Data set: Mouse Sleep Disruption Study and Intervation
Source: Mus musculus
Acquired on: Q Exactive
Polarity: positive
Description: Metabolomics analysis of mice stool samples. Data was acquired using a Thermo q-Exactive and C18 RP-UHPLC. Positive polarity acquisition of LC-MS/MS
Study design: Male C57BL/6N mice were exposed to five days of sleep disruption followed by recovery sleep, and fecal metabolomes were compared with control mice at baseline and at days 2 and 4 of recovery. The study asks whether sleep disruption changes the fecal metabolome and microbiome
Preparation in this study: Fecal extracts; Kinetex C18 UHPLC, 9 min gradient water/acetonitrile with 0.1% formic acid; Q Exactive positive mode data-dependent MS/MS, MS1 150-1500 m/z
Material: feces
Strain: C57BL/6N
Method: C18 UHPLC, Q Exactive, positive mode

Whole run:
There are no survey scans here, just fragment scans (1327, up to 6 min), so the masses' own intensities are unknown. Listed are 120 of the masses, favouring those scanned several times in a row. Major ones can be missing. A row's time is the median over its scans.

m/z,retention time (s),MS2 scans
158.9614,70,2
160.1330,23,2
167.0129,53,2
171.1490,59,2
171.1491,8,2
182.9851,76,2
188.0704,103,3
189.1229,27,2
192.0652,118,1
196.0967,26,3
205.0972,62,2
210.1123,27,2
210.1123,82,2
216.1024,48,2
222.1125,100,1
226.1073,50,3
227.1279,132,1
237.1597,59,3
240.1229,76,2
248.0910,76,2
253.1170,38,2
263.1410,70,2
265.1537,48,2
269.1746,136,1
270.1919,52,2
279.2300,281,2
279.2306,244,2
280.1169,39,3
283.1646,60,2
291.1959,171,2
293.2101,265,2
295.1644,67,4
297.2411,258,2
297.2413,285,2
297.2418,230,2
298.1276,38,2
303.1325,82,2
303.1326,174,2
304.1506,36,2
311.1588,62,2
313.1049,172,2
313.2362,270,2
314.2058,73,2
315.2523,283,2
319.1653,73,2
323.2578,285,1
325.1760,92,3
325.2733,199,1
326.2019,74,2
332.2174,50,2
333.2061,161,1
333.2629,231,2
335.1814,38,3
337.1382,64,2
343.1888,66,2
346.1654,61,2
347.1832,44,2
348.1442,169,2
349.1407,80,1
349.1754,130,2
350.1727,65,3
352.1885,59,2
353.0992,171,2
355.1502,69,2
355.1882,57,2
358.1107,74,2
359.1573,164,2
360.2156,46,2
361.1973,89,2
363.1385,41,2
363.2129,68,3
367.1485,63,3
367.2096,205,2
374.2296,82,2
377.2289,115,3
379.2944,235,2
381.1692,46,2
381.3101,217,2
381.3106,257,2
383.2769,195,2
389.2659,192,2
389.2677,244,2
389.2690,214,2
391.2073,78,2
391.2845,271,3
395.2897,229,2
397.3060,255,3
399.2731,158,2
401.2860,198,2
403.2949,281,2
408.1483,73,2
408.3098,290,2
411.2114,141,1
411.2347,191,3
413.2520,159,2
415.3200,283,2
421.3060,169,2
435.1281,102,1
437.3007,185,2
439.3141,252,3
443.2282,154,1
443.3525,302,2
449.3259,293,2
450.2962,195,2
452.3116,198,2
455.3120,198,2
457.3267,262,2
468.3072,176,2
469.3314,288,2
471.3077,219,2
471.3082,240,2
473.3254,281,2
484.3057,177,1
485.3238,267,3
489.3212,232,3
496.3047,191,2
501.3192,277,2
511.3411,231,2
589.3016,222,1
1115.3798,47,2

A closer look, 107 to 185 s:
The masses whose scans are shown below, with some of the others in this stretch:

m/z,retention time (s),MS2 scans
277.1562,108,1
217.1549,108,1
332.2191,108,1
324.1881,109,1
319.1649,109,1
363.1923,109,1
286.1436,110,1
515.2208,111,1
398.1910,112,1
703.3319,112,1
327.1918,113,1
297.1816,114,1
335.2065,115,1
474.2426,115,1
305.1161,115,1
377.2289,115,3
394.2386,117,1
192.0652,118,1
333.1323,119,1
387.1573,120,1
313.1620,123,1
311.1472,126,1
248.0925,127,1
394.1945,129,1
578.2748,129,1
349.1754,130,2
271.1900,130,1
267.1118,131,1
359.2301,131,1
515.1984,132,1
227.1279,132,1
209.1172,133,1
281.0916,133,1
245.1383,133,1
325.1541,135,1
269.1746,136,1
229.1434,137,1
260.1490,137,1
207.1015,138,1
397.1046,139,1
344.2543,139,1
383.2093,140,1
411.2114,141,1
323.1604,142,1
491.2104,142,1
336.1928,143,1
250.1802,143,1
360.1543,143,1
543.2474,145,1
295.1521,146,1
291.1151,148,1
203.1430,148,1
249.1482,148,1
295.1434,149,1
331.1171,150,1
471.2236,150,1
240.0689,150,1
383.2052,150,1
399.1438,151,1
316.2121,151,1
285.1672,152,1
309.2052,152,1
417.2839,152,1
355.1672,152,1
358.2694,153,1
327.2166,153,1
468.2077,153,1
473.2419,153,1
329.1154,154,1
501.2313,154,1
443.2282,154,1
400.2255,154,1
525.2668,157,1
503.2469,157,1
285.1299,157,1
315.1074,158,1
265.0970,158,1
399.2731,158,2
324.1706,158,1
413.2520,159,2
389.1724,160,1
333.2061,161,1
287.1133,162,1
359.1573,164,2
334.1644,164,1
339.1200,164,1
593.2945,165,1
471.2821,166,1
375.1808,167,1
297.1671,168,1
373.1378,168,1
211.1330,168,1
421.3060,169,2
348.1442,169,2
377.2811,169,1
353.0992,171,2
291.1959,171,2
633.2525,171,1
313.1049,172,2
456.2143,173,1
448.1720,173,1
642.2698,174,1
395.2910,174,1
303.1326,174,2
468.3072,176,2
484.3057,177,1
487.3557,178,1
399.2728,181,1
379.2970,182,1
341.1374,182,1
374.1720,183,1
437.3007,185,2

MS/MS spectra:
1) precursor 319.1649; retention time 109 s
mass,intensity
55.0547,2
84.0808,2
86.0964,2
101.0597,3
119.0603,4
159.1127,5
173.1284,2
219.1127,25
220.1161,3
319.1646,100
Best ion formula, uncertain: C17H23N2O4+.
Assigned peaks: 55.0547 C4H7+ | 84.0808 C5H10N+ | 86.0964 C5H12N+ | 101.0597 C5H9O2+ | 119.0603 C7H7N2+ | 159.1127 C7H15N2O2+ | 173.1284 C8H17N2O2+ | 219.1127 C12H15N2O2+ | 319.1646 C17H23N2O4+ (precursor)
Possible structures for C17H23N2O4 [M]+ (probability): 15% O=C(O)CCCCn1c[n+](CCCCC(=O)O)c2ccccc21 (in silico) | 85% none of these

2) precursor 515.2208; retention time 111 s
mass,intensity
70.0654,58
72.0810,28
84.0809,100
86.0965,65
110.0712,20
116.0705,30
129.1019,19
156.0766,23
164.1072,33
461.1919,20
Losses from the precursor: 3 H2O to 461.1919. Fragments with one fitting formula: 116.0705 C5H10NO2+, 86.0965 C5H12N+, 84.0809 C5H10N+, 72.0810 C4H10N+, 70.0654 C4H8N+. Possible markers: 86.0965 (leucine or isoleucine immonium), 84.0809 (lysine or pipecolate immonium), 70.0654 (proline immonium).

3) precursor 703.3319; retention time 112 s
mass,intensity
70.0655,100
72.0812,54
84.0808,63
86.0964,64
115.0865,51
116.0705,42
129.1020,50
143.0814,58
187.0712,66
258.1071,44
Fragments with one fitting formula: 116.0705 C5H10NO2+, 115.0865 C5H11N2O+, 86.0964 C5H12N+, 84.0808 C5H10N+, 72.0812 C4H10N+, 70.0655 C4H8N+. Possible markers: 86.0964 (leucine or isoleucine immonium), 84.0808 (lysine or pipecolate immonium), 70.0655 (proline immonium).

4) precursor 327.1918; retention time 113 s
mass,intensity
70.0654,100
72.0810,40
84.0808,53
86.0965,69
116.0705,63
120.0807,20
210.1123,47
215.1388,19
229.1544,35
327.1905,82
Ranked ion formulas (unconfirmed): C16H27N2O5+, score 0.81. The first would be C16H26N2O5 as [M+H]+. If C16H27N2O5+: assigned product ions: 229.1544 C11H21N2O3+, 215.1388 C10H19N2O3+, 210.1123 C11H16NO3+, 120.0807 C8H10N+, 116.0705 C5H10NO2+, 86.0965 C5H12N+, 84.0808 C5H10N+, 72.0810 C4H10N+, 70.0654 C4H8N+.

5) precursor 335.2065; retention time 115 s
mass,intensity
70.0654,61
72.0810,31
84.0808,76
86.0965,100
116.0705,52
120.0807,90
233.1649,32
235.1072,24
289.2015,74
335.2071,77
Losses from the precursor: CH2O2 to 289.2015. Ranked ion formulas (unconfirmed): C17H27N4O3+, score 0.59. The first would be C17H26N4O3 as [M+H]+. If C17H27N4O3+: fragment formulas: 289.2015 C16H25N4O+, 235.1072 C12H15N2O3+, 233.1649 C14H21N2O+, 120.0807 C8H10N+, 116.0705 C5H10NO2+, 86.0965 C5H12N+, 84.0808 C5H10N+, 72.0810 C4H10N+, 70.0654 C4H8N+.

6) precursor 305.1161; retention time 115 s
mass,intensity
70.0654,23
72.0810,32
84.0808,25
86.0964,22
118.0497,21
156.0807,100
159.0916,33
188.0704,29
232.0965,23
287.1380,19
Fragments with one fitting formula: 156.0807 C11H10N+, 118.0497 C4H8NO3+, 86.0964 C5H12N+, 84.0808 C5H10N+, 72.0810 C4H10N+, 70.0654 C4H8N+. Possible markers: 86.0964 (leucine or isoleucine immonium), 84.0808 (lysine or pipecolate immonium), 70.0654 (proline immonium).

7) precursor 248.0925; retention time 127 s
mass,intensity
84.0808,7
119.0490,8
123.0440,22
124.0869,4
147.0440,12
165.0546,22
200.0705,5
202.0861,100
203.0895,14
Ion C13H14NO4+, likely [M+H]+ of C13H13NO4; structure open.
Assigned peaks: 84.0808 C5H10N+ | 119.0490 C8H7O+ | 123.0440 C7H7O2+ | 147.0440 C9H7O2+ | 165.0546 C9H9O3+ (C4H5NO lost) | 200.0705 C12H10NO2+ (CH4O2 lost) | 202.0861 C12H12NO2+ (CH2O2 lost)
Possible structures for C13H13NO4 [M+H]+ (probability): 40% 2-(but-2-ynoylamino)-3-(4-hydroxyphenyl)propanoic acid, CC#CC(=O)NC(Cc1ccc(O)cc1)C(=O)O | 60% none of these

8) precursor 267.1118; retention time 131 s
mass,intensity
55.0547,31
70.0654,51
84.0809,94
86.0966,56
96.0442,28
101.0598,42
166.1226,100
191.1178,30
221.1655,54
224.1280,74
Fragments with one fitting formula: 86.0966 C5H12N+, 84.0809 C5H10N+, 70.0654 C4H8N+, 55.0547 C4H7+. Possible markers: 86.0966 (leucine or isoleucine immonium), 84.0809 (lysine or pipecolate immonium), 70.0654 (proline immonium).

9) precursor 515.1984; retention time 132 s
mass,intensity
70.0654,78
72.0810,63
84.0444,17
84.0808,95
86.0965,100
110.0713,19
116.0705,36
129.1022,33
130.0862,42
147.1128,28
Fragments with one fitting formula: 116.0705 C5H10NO2+, 86.0965 C5H12N+, 84.0808 C5H10N+, 84.0444 C4H6NO+, 72.0810 C4H10N+, 70.0654 C4H8N+. Possible markers: 86.0965 (leucine or isoleucine immonium), 84.0808 (lysine or pipecolate immonium), 84.0444 (glutamate or glutamine fragment).

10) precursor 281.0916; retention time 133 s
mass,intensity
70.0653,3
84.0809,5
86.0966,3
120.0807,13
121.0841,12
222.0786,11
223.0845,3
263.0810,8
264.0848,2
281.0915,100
Ion C16H13N2O3+, likely [M+H]+ of C16H12N2O3; structure open.

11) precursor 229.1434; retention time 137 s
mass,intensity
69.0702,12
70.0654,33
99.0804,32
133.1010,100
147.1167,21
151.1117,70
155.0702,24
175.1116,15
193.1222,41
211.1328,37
Losses from the precursor: H2O to 211.1328, 2 H2O to 193.1222, 3 H2O to 175.1116. Fragments with one fitting formula: 70.0654 C4H8N+, 69.0702 C5H9+. Possible markers: 70.0654 (proline immonium).

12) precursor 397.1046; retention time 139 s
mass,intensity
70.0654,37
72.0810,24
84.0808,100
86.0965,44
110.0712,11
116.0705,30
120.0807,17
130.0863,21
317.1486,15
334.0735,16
Losses from the precursor: SO3 to 317.1486. Fragments with one fitting formula: 120.0807 C8H10N+, 116.0705 C5H10NO2+, 86.0965 C5H12N+, 84.0808 C5H10N+, 72.0810 C4H10N+, 70.0654 C4H8N+. Possible markers: 120.0807 (phenylalanine immonium), 86.0965 (leucine or isoleucine immonium), 84.0808 (lysine or pipecolate immonium). Ranked ion formulas (unconfirmed): C17H21N2O7S+, score 0.10.

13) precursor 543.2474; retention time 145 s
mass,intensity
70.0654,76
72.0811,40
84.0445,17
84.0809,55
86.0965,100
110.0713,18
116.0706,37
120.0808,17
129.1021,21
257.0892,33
Fragments with one fitting formula: 120.0808 C8H10N+, 116.0706 C5H10NO2+, 86.0965 C5H12N+, 84.0809 C5H10N+, 84.0445 C4H6NO+, 72.0811 C4H10N+, 70.0654 C4H8N+. Possible markers: 120.0808 (phenylalanine immonium), 86.0965 (leucine or isoleucine immonium), 84.0809 (lysine or pipecolate immonium).

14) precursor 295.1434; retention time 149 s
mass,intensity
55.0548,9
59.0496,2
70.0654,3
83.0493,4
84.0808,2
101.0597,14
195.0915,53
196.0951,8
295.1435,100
Tentatively 5-(2-phenylbenzimidazol-1-yl)pentanoic acid, O=C(O)CCCCn1c(-c2ccccc2)nc2ccccc21 (C18H18N2O2, [M+H]+).
Assigned peaks: 55.0548 C4H7+ | 70.0654 C4H8N+ | 83.0493 C5H7O+ | 84.0808 C5H10N+ | 101.0597 C5H9O2+ | 195.0915 C13H11N2+ | 295.1435 C18H19N2O2+ (precursor)
Possible structures for C18H18N2O2 [M+H]+ (probability): 62% 5-(2-phenylbenzimidazol-1-yl)pentanoic acid, O=C(O)CCCCn1c(-c2ccccc2)nc2ccccc21 | 3% 5-(acridin-9-ylamino)pentanoic acid, O=C(O)CCCCNc1c2ccccc2nc2ccccc12 | 35% none of these

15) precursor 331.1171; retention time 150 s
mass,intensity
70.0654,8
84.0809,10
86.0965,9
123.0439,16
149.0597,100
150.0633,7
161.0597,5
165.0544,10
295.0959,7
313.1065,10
Fragments with one fitting formula: 86.0965 C5H12N+, 84.0809 C5H10N+, 70.0654 C4H8N+. Ranked ion formulas (unconfirmed): C10H25N2O6P2+, score 0.19.

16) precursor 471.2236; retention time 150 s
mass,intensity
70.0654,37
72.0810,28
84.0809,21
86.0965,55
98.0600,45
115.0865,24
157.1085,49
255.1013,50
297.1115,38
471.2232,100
Fragments with one fitting formula: 115.0865 C5H11N2O+, 86.0965 C5H12N+, 84.0809 C5H10N+, 72.0810 C4H10N+, 70.0654 C4H8N+. Possible markers: 86.0965 (leucine or isoleucine immonium), 84.0809 (lysine or pipecolate immonium), 70.0654 (proline immonium).

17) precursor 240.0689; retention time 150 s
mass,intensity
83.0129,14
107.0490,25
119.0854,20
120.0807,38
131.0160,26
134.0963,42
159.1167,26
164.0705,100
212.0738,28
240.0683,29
Best ion formula, uncertain: C11H14NO3S+.
Assigned peaks: 83.0129 C4H3O2+ | 107.0490 C7H7O+ | 119.0854 C9H11+ | 120.0807 C8H10N+ | 131.0160 C5H7O2S+ | 134.0963 C9H12N+ | 164.0705 C9H10NO2+ (C2H4OS lost) | 212.0738 C10H14NO2S+ (CO lost) | 240.0683 C11H14NO3S+ (precursor)

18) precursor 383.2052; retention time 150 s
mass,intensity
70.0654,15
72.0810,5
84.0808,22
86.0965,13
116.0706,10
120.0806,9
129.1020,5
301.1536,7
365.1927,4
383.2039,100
Fragments with one fitting formula: 120.0806 C8H10N+, 116.0706 C5H10NO2+, 86.0965 C5H12N+, 84.0808 C5H10N+, 72.0810 C4H10N+, 70.0654 C4H8N+. Possible markers: 120.0806 (phenylalanine immonium), 84.0808 (lysine or pipecolate immonium), 70.0654 (proline immonium).

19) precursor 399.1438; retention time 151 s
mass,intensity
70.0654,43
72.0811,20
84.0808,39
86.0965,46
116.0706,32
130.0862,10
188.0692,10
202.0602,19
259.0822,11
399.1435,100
Fragments with one fitting formula: 116.0706 C5H10NO2+, 86.0965 C5H12N+, 84.0808 C5H10N+, 72.0811 C4H10N+, 70.0654 C4H8N+. Possible markers: 86.0965 (leucine or isoleucine immonium), 84.0808 (lysine or pipecolate immonium), 70.0654 (proline immonium). Ranked ion formulas (unconfirmed): C23H19N4O3+, score 0.15.

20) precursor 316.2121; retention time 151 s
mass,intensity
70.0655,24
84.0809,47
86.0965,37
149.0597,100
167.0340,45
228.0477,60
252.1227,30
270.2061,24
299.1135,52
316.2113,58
Best ion formula, uncertain: C16H30NO5+. A better scan would help confirm this.
Assigned peaks: 70.0655 C4H8N+ | 84.0809 C5H10N+ | 86.0965 C5H12N+ | 149.0597 C9H9O2+ | 167.0340 C8H7O4+ | 270.2061 C15H28NO3+ (CH2O2 lost) | 316.2113 C16H30NO5+ (precursor)
Possible structures for C16H26O5 [M+NH4]+ (probability): 6% 13,14-dihydro-15-keto-tetranor Prostaglandin D2, CCCCCC(=O)CCC1C(=O)CC(O)C1CCC(=O)O | 4% CCCCCC(=O)CCC1C(O)CC(=O)C1CCC(=O)O | 90% none of these

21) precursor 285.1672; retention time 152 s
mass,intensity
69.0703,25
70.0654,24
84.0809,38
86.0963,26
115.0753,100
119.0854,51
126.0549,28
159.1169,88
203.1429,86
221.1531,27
Losses from the precursor: CH2O2 + H2O to 221.1531. Fragments with one fitting formula: 159.1169 C12H15+, 119.0854 C9H11+, 86.0963 C5H12N+, 84.0809 C5H10N+, 70.0654 C4H8N+, 69.0703 C5H9+. Possible markers: 86.0963 (leucine or isoleucine immonium), 84.0809 (lysine or pipecolate immonium), 70.0654 (proline immonium).

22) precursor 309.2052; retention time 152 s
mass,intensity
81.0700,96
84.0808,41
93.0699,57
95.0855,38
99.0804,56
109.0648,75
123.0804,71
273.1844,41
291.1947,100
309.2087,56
Losses from the precursor: H2O to 291.1947, 2 H2O to 273.1844. Fragments with one fitting formula: 95.0855 C7H11+, 93.0699 C7H9+, 84.0808 C5H10N+, 81.0700 C6H9+. Possible markers: 84.0808 (lysine or pipecolate immonium).

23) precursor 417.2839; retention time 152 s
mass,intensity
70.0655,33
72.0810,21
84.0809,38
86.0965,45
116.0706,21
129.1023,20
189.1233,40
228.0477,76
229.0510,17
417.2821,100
Fragments with one fitting formula: 116.0706 C5H10NO2+, 86.0965 C5H12N+, 84.0809 C5H10N+, 72.0810 C4H10N+, 70.0655 C4H8N+. Possible markers: 86.0965 (leucine or isoleucine immonium), 84.0809 (lysine or pipecolate immonium), 70.0655 (proline immonium).

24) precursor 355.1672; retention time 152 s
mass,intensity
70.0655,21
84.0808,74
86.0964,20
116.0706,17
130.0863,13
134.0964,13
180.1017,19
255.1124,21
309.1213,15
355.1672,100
Fragments with one fitting formula: 134.0964 C9H12N+, 116.0706 C5H10NO2+, 86.0964 C5H12N+, 84.0808 C5H10N+, 70.0655 C4H8N+. Possible markers: 86.0964 (leucine or isoleucine immonium), 84.0808 (lysine or pipecolate immonium), 70.0655 (proline immonium). Ranked ion formulas (unconfirmed): C17H27N2O4S+, score 0.15.

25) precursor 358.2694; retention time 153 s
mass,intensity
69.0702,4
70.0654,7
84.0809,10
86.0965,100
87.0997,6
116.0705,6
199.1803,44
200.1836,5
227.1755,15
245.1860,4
Ion C18H36N3O4+, likely [M+H]+ of C18H35N3O4; structure open.
Assigned peaks: 70.0654 C4H8N+ | 84.0809 C5H10N+ | 86.0965 C5H12N+ | 116.0705 C5H10NO2+ | 199.1803 C11H23N2O+ | 227.1755 C12H23N2O2+
Possible structures for C18H35N3O4 [M+H]+ (probability): 15% Leu-leu-leu, CC(C)CC(N)C(=O)NC(CC(C)C)C(=O)NC(CC(C)C)C(=O)O | 4% Ile-Ile-Ile, CCC(C)C(N)C(=O)NC(C(=O)NC(C(=O)O)C(C)CC)C(C)CC | 81% none of these

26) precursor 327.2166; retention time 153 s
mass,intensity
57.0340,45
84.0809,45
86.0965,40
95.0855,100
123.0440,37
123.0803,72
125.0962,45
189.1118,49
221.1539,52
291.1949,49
Losses from the precursor: 2 H2O to 291.1949. Fragments with one fitting formula: 95.0855 C7H11+, 86.0965 C5H12N+, 84.0809 C5H10N+, 57.0340 C3H5O+. Possible markers: 86.0965 (leucine or isoleucine immonium), 84.0809 (lysine or pipecolate immonium).

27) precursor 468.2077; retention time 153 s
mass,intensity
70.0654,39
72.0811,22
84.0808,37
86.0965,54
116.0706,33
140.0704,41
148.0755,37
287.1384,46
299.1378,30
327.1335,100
Best ion formula, uncertain: C23H31N3NaO6+. Another ion of the same compound would help confirm this.
Assigned peaks: 70.0654 C4H8N+ | 72.0811 C4H10N+ | 84.0808 C5H10N+ | 86.0965 C5H12N+ | 116.0706 C5H10NO2+ | 140.0704 C7H10NO2+ | 148.0755 C9H10NO+

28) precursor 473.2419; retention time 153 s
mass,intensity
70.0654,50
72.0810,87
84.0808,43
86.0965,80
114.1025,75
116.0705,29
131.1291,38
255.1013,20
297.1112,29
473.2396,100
Ion C24H33N4O6+, likely [M+H]+ of C24H32N4O6; structure open. A better scan would help confirm this.
Assigned peaks: 70.0654 C4H8N+ | 72.0810 C4H10N+ | 84.0808 C5H10N+ | 86.0965 C5H12N+ | 114.1025 C5H12N3+ | 116.0705 C5H10NO2+ | 131.1291 C5H15N4+ | 255.1013 C16H15O3+ | 297.1112 C18H17O4+ | 473.2396 C24H33N4O6+ (precursor)

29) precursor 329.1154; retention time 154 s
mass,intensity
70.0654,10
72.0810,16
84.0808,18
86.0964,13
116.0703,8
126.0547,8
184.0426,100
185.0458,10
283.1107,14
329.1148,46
Best ion formula, uncertain: C14H21N2O5S+.
Assigned peaks: 70.0654 C4H8N+ | 72.0810 C4H10N+ | 84.0808 C5H10N+ | 86.0964 C5H12N+ | 116.0703 C5H10NO2+ | 126.0547 C6H8NO2+ | 184.0426 C8H10NO2S+ | 283.1107 C13H19N2O3S+ (CH2O2 lost) | 329.1148 C14H21N2O5S+ (precursor)

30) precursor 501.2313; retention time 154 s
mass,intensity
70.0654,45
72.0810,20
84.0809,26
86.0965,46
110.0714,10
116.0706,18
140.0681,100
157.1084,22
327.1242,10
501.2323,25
Fragments with one fitting formula: 116.0706 C5H10NO2+, 86.0965 C5H12N+, 84.0809 C5H10N+, 72.0810 C4H10N+, 70.0654 C4H8N+. Possible markers: 86.0965 (leucine or isoleucine immonium), 84.0809 (lysine or pipecolate immonium), 70.0654 (proline immonium).

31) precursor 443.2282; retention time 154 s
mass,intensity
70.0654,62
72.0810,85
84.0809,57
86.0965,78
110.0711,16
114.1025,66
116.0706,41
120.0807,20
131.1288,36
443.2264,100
Ranked ion formulas (unconfirmed): C23H31N4O5+, score 0.50. The first would be C23H30N4O5 as [M+H]+. If C23H31N4O5+: assigned ions: 131.1288 C5H15N4+, 120.0807 C8H10N+, 116.0706 C5H10NO2+, 114.1025 C5H12N3+, 110.0711 C5H8N3+, 86.0965 C5H12N+, 84.0809 C5H10N+, 72.0810 C4H10N+, 70.0654 C4H8N+.

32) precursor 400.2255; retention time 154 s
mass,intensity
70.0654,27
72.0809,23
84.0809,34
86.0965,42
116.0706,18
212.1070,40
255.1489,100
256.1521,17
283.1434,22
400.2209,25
Fragments with one fitting formula: 116.0706 C5H10NO2+, 86.0965 C5H12N+, 84.0809 C5H10N+, 72.0809 C4H10N+, 70.0654 C4H8N+. Possible markers: 86.0965 (leucine or isoleucine immonium), 84.0809 (lysine or pipecolate immonium), 70.0654 (proline immonium).

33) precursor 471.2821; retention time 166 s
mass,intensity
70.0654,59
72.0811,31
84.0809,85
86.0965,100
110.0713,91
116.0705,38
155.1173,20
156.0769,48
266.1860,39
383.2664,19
Best ion formula, uncertain: C22H39N4O7+. This spectrum alone may not be enough to confirm it.
Assigned peaks: 70.0654 C4H8N+ | 72.0811 C4H10N+ | 84.0809 C5H10N+ | 86.0965 C5H12N+ | 110.0713 C5H8N3+ | 116.0705 C5H10NO2+ | 155.1173 C8H15N2O+ | 156.0769 C6H10N3O2+ | 266.1860 C14H24N3O2+ | 383.2664 C19H35N4O4+ (C3H4O3 lost)

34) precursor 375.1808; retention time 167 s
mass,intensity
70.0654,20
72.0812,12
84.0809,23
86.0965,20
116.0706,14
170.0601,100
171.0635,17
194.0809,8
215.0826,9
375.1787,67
Fragments with one fitting formula: 116.0706 C5H10NO2+, 86.0965 C5H12N+, 84.0809 C5H10N+, 72.0812 C4H10N+, 70.0654 C4H8N+. Possible markers: 86.0965 (leucine or isoleucine immonium), 84.0809 (lysine or pipecolate immonium), 70.0654 (proline immonium).

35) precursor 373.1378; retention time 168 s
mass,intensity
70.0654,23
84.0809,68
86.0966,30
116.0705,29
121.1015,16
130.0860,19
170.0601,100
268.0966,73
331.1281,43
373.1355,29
Losses from the precursor: C2H2O to 331.1281, C8H13NO5 to 170.0601. Ranked ion formulas (unconfirmed): C19H21N2O6+, score 0.75. The first would be C19H20N2O6 as [M+H]+. If C19H21N2O6+: peaks explained: 331.1281 C17H19N2O5+, 268.0966 C16H14NO3+, 170.0601 C11H8NO+, 121.1015 C9H13+, 116.0705 C5H10NO2+, 86.0966 C5H12N+, 84.0809 C5H10N+, 70.0654 C4H8N+.

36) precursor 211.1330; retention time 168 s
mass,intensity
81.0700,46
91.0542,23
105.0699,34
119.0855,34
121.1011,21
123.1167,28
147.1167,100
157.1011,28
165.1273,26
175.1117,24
Tentatively the lipid FA 12:2;O2 (C12H20O4, [M+H-H2O]+).
Assigned peaks: 81.0700 C6H9+ | 91.0542 C7H7+ | 105.0699 C8H9+ | 119.0855 C9H11+ (C3H8O3 lost) | 121.1011 C9H13+ (C3H6O3 lost) | 123.1167 C9H15+ (C3H4O3 lost) | 147.1167 C11H15+ (CH2O2 + H2O lost) | 157.1011 C12H13+ (3 H2O lost) | 165.1273 C11H17O+ (CH2O2 lost) | 175.1117 C12H15O+ (2 H2O lost)

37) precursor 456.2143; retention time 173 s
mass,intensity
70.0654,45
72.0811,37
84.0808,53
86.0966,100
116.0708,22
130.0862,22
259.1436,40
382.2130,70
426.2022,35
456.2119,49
Losses from the precursor: CH2O to 426.2022, C2H2O3 to 382.2130. Fragments with one fitting formula: 116.0708 C5H10NO2+, 86.0966 C5H12N+, 84.0808 C5H10N+, 72.0811 C4H10N+, 70.0654 C4H8N+. Possible markers: 86.0966 (leucine or isoleucine immonium), 84.0808 (lysine or pipecolate immonium), 70.0654 (proline immonium).

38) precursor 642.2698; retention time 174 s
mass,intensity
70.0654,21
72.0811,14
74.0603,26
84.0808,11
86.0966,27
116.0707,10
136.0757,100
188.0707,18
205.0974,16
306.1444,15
Ion C31H40N5O10+, likely [M+H]+ of C31H39N5O10; structure open.
Assigned peaks: 70.0654 C4H8N+ | 72.0811 C4H10N+ | 74.0603 C3H8NO+ | 84.0808 C5H10N+ | 86.0966 C5H12N+ | 116.0707 C5H10NO2+ | 136.0757 C8H10NO+ | 188.0707 C11H10NO2+ | 205.0974 C11H13N2O2+ | 306.1444 C15H20N3O4+
Possible structures for C31H39N5O10 [M+H]+ (probability): 10% CC(O)C(=O)NC(C(=O)NC(Cc1ccc(O)cc1)C(=O)NC(C(=O)NC(Cc1c[nH]c2ccccc12)C(=O)O)C(C)O)C(C)O (in silico) | 90% none of these

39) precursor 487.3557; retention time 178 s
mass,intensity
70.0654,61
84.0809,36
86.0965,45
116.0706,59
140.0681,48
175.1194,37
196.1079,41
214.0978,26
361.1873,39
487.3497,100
Fragments with one fitting formula: 116.0706 C5H10NO2+, 86.0965 C5H12N+, 84.0809 C5H10N+, 70.0654 C4H8N+. Possible markers: 86.0965 (leucine or isoleucine immonium), 84.0809 (lysine or pipecolate immonium), 70.0654 (proline immonium).

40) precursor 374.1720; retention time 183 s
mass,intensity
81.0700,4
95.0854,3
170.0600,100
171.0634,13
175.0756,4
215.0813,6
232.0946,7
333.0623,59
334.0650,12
Best ion formula, uncertain: C19H24N3O5+. A better scan would help confirm this.
Assigned peaks: 170.0600 C11H8NO+ | 175.0756 C11H11O2+ | 215.0813 C12H11N2O2+

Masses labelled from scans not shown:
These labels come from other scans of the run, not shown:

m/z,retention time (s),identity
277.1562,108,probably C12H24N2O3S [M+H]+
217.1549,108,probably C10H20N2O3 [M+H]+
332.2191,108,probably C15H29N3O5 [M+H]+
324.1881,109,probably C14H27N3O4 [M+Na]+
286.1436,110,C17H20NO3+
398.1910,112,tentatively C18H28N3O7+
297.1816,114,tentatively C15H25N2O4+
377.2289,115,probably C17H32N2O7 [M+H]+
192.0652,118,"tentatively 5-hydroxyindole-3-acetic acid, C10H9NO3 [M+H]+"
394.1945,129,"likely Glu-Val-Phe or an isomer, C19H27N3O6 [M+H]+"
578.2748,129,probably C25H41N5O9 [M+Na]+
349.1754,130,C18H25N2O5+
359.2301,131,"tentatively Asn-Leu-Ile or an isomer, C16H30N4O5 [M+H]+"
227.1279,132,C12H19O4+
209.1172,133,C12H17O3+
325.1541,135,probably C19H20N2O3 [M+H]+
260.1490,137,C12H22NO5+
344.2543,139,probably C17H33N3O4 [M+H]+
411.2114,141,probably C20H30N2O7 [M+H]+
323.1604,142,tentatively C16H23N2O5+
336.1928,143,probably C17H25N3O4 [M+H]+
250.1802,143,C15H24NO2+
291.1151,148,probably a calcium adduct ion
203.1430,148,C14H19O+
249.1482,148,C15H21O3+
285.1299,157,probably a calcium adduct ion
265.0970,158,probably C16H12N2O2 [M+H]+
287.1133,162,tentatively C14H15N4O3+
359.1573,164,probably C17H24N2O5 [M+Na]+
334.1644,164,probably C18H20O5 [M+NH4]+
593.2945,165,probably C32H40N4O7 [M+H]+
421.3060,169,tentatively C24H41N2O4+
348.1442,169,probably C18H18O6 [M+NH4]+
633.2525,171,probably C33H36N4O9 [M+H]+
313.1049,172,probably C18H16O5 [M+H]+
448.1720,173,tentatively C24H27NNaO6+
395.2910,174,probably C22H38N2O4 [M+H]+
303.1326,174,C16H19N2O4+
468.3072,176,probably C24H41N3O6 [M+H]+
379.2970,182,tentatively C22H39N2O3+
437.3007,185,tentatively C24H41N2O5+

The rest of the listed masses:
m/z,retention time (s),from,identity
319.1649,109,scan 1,tentatively C17H23N2O4+
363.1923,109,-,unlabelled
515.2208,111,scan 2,unlabelled
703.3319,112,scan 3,unlabelled
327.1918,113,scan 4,unlabelled
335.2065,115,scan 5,unlabelled
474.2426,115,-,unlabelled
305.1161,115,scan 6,unlabelled
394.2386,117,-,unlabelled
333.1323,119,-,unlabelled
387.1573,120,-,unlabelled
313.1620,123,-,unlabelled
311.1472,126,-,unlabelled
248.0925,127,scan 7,probably C13H13NO4 [M+H]+
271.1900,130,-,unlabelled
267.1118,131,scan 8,unlabelled
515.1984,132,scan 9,unlabelled
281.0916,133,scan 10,probably C16H12N2O3 [M+H]+
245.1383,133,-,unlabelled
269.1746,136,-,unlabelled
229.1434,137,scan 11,unlabelled
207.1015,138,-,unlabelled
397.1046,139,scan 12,unlabelled
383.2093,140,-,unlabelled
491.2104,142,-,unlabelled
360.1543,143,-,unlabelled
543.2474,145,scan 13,unlabelled
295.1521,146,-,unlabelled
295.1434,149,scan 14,"tentatively 5-(2-phenylbenzimidazol-1-yl)pentanoic acid, C18H18N2O2 [M+H]+"
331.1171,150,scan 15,unlabelled
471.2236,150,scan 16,unlabelled
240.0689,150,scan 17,tentatively C11H14NO3S+
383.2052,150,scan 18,unlabelled
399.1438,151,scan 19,unlabelled
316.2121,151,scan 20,tentatively C16H30NO5+
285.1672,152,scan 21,unlabelled
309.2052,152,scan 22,unlabelled
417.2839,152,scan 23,unlabelled
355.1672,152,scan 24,unlabelled
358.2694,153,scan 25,probably C18H35N3O4 [M+H]+
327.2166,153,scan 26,unlabelled
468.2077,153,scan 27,tentatively C23H31N3NaO6+
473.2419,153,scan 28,probably C24H32N4O6 [M+H]+
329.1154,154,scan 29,tentatively C14H21N2O5S+
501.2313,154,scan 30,unlabelled
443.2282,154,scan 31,unlabelled
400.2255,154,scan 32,unlabelled
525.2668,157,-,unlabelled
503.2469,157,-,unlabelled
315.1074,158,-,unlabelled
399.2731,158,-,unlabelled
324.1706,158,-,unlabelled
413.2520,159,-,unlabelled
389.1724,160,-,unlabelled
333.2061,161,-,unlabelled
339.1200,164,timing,probably [M+Na]+ of the molecule that gives 334.1644 (C18H20O5)
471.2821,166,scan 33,tentatively C22H39N4O7+
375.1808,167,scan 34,unlabelled
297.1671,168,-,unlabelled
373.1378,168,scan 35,unlabelled
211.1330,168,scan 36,"tentatively FA 12:2;O2, C12H20O4 [M+H-H2O]+"
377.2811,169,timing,probably [M+H-H2O]+ of the molecule that gives 395.2910 (C22H38N2O4)
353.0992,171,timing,probably [M+Na]+ of the molecule that gives 348.1442 (C18H18O6)
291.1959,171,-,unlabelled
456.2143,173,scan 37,unlabelled
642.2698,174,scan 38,probably C31H39N5O10 [M+H]+
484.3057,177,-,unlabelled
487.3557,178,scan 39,unlabelled
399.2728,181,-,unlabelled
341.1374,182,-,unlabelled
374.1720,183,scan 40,tentatively C19H24N3O5+

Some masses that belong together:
- At 164 s, 2 masses probably come from one molecule, C18H20O5: 334.1644 [M+NH4]+ and 339.1200 [M+Na]+.
- At 169 s, 2 masses probably come from one molecule, C18H18O6: 348.1442 [M+NH4]+ and 353.0992 [M+Na]+.
- At 174 s, 2 masses probably come from one molecule, C22H38N2O4: 395.2910 [M+H]+ and 377.2811 [M+H-H2O]+.